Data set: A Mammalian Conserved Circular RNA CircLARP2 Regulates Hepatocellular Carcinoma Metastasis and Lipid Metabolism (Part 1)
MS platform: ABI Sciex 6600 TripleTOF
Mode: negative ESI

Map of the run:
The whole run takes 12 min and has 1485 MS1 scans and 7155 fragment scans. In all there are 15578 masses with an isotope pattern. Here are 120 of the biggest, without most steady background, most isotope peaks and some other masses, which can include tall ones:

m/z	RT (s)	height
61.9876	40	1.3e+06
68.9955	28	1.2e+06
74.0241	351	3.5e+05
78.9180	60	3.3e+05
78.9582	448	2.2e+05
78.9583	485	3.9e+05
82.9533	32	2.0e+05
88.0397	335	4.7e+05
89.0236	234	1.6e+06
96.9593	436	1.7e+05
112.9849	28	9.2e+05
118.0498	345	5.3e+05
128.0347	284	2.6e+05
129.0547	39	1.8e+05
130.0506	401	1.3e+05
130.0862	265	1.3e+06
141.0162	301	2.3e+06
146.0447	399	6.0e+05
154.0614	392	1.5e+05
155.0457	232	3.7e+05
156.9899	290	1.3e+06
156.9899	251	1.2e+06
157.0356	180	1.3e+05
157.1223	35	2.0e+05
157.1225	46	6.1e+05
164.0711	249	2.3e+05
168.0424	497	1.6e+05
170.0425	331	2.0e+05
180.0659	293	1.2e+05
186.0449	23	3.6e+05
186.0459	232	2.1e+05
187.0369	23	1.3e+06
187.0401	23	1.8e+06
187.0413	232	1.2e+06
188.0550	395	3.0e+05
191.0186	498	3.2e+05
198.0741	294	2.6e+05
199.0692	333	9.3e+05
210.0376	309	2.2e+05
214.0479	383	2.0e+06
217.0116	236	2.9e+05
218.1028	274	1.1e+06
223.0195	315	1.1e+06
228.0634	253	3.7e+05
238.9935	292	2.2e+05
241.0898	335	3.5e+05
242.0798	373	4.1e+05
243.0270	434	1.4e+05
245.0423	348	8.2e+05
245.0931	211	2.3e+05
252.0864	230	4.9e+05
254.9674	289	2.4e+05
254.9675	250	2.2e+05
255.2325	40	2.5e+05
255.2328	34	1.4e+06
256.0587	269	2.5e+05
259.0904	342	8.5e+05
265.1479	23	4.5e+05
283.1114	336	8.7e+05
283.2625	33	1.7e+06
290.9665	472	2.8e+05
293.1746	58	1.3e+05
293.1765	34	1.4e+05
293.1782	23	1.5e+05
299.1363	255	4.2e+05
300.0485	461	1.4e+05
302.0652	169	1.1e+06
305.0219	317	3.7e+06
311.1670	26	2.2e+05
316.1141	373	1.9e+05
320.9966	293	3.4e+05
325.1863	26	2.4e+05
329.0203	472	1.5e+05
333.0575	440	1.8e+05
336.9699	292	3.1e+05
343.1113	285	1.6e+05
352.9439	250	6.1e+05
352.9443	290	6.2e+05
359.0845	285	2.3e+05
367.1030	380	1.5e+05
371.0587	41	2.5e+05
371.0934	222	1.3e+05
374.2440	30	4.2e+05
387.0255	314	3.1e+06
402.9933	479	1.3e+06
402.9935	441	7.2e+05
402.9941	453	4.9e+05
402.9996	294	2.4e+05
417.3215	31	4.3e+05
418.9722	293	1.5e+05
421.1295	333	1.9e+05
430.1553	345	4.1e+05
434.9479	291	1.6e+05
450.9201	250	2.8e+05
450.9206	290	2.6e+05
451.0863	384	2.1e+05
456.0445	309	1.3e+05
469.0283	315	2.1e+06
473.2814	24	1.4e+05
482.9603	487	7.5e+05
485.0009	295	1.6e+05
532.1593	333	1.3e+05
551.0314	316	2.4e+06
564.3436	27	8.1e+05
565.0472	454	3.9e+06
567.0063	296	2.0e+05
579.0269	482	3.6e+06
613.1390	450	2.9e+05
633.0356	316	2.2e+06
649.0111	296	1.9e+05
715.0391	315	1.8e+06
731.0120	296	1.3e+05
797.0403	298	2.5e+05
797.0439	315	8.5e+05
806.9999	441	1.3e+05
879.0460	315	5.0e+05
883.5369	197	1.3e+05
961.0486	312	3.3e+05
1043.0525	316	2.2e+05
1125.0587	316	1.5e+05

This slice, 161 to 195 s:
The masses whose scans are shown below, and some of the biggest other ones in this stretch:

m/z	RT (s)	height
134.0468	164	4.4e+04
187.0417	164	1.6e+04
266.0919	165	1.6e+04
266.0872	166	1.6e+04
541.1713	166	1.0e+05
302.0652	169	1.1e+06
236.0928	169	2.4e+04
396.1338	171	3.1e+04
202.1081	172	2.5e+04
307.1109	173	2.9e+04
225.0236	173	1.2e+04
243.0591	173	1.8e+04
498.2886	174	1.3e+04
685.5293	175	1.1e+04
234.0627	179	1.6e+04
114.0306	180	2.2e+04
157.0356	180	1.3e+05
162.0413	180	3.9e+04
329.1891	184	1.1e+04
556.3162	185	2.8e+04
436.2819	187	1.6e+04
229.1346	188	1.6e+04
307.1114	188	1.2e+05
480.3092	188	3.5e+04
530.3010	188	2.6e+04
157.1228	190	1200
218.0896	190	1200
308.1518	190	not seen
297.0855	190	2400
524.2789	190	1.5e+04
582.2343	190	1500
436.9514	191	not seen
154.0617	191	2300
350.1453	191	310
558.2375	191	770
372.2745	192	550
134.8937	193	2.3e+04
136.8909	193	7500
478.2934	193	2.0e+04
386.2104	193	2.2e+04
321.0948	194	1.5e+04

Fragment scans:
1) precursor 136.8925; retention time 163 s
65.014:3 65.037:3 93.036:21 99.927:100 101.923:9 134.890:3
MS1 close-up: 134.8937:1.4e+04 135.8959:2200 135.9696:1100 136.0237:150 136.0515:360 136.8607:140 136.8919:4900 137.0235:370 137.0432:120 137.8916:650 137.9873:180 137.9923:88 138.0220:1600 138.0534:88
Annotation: Reads as inorganic or metal-containing ion. Confidence 0.80.

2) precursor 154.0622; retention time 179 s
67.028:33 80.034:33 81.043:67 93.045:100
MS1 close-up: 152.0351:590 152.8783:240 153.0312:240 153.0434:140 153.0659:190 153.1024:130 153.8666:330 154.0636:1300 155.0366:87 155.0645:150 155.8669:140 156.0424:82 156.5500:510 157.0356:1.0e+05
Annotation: The ion is C6H8N3O2-. This scan alone may not settle the call. Much of the strong signal is not assigned to this ion.

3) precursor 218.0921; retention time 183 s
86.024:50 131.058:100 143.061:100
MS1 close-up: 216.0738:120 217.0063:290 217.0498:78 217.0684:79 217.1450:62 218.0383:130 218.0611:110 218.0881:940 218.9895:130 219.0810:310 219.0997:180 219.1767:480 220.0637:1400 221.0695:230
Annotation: Ion formula probably C11H12N3O2-. This scan alone may not settle the call. Confidence 0.58.
Annotated peaks:
86.024 C3H4NO2-
143.061 C9H7N2- loss of C2H5NO2

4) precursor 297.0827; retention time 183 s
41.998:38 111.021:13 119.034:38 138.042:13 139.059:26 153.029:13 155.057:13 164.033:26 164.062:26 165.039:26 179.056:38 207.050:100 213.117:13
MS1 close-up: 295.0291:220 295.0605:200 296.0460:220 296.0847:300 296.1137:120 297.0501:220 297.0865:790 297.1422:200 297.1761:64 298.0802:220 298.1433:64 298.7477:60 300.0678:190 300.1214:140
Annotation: Formula candidates: C11H13N4O6- 0.14. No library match.

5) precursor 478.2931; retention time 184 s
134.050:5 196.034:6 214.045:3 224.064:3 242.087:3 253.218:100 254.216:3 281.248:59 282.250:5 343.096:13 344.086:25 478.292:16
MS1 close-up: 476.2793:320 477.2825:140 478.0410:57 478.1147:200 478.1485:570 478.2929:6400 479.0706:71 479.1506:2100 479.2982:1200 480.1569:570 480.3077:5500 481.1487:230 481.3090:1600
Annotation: Ion C23H45NO7P-, likely [M-H]- of C23H46NO7P; structure open. Confidence 0.96. Class: Glycerophospholipids.
Annotated peaks:
253.218 C16H29O2-
281.248 C18H33O2-
478.292 C23H45NO7P- (precursor)

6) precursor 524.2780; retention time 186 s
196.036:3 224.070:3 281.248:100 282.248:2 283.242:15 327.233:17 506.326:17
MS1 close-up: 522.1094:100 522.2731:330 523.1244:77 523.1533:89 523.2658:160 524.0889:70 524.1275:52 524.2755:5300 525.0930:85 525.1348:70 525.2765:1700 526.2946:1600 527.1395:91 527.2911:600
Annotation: Lipid: LPE 22:6 (C27H44NO7P, [M-H]-).
Annotated peaks:
281.248 C18H33O2-
283.242 C21H31-
327.233 C22H31O2-

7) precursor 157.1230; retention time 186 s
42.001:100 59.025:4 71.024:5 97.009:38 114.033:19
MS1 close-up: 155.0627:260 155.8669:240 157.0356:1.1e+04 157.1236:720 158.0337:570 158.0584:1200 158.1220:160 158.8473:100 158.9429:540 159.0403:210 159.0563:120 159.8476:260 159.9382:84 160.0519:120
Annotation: Ion C9H17O2-, likely [M-H]- of C9H18O2; structure open. Much of the strong signal is not assigned to this ion. The spectrum may be mixed.

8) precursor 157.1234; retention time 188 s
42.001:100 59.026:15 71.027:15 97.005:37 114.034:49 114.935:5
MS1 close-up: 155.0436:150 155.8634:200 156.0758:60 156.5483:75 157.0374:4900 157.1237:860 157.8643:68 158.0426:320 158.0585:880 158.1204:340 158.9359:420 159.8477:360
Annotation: Ion C9H17O2-, likely [M-H]- of C9H18O2; structure open. Much of the strong signal is not assigned to this ion. The spectrum may be mixed.

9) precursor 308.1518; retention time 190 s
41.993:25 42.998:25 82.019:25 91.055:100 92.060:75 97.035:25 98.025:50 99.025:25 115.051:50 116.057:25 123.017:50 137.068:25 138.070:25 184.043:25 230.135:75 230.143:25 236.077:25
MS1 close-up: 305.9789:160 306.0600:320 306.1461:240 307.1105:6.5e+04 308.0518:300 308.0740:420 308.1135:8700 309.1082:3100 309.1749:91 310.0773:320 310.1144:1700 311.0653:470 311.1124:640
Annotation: Low-mass fragments fit 98.025 C4H4NO2-, 91.055 C7H7-. Formula: undetermined. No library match.

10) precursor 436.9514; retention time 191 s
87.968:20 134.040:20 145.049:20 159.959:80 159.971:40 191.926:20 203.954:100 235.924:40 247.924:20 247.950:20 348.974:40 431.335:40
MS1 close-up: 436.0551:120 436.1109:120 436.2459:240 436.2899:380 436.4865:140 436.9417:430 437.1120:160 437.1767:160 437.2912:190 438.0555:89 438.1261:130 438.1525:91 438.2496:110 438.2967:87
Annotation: Reads as inorganic or metal-containing ion. Confidence 0.65.

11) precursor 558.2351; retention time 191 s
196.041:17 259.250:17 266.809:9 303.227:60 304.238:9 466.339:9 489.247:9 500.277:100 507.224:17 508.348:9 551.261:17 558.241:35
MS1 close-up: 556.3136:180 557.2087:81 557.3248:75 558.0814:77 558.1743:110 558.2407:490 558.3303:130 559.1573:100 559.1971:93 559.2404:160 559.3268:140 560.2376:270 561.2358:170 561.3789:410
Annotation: Ion formula probably C30H32N5O6-. The spectrum may be mixed.

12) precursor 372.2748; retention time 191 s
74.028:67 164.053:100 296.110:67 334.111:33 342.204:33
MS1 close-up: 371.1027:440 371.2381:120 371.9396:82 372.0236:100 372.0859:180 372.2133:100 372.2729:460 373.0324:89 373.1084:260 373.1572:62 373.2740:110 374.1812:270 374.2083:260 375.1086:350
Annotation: Ion formula probably C20H38NO5-. Much of the strong signal is not assigned to this ion. The spectrum may be mixed.

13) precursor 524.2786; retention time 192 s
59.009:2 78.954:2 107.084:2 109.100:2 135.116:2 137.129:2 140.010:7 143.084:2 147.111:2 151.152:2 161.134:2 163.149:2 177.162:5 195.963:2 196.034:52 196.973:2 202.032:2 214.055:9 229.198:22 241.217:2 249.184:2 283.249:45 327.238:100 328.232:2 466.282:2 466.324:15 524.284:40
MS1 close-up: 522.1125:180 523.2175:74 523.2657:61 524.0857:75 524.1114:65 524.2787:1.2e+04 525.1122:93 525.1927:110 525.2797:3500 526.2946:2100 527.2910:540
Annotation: The ion is C27H43NO7P-. This scan alone may not settle the call.

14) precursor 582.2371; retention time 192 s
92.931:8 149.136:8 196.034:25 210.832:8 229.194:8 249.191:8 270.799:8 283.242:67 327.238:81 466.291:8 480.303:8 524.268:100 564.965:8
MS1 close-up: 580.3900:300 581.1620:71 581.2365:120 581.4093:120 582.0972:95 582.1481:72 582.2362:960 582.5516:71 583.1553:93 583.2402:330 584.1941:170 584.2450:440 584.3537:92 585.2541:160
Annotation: Formula candidates: C35H37FN3S2- 0.23. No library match.

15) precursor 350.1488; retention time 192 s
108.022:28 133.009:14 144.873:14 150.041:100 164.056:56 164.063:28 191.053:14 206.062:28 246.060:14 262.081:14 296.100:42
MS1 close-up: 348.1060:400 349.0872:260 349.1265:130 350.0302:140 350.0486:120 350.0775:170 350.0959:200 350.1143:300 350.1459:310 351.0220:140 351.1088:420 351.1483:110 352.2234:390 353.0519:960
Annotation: Ion formula probably C20H20N3O3-. This scan alone may not settle the call. Much of the strong signal is not assigned to this ion. The spectrum may be mixed.

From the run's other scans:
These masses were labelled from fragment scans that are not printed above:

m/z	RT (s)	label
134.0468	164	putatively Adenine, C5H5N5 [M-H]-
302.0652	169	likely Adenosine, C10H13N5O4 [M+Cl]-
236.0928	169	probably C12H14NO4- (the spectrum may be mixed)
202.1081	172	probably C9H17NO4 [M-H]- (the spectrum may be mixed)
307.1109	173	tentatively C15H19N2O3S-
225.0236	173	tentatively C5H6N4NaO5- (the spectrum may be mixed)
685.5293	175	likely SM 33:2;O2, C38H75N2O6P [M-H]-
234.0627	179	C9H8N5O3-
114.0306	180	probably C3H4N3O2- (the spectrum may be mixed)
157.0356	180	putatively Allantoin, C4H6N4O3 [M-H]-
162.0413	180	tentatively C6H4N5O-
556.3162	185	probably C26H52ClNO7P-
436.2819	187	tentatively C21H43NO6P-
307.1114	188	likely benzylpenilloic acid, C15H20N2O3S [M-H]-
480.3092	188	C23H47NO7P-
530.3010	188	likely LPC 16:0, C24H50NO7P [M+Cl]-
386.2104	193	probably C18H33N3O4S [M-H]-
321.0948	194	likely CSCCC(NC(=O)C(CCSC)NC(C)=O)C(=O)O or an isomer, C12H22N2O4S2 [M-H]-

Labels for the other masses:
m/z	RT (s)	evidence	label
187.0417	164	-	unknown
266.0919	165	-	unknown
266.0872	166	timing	probably [M-H]- of the molecule that gives 302.0652 (likely Adenosine)
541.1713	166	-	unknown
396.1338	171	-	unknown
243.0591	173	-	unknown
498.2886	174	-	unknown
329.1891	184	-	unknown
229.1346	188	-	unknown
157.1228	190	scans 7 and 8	probably C9H18O2 [M-H]- (the spectrum may be mixed)
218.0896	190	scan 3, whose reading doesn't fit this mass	unknown
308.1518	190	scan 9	unknown
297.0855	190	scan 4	unknown
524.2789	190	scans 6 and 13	LPE 22:6, C27H44NO7P [M-H]-
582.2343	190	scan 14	unknown
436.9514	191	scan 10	probably an inorganic or metal-containing ion (not in the survey scan, so doubtful)
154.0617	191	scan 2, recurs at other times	probably C6H8N3O2- (the spectrum may be mixed) (perhaps background, or a peak's tail)
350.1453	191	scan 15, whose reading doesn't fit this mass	unknown
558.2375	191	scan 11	tentatively C30H32N5O6- (the spectrum may be mixed)
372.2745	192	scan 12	tentatively C20H38NO5- (the spectrum may be mixed)
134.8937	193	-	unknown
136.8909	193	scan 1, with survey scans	probably an isotope peak of 134.8937
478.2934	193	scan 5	probably C23H46NO7P [M-H]-

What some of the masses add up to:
- At 169 s, 2 masses probably come from one molecule, likely Adenosine (C10H13N5O4): 302.0652 [M+Cl]- and 266.0872 [M-H]-.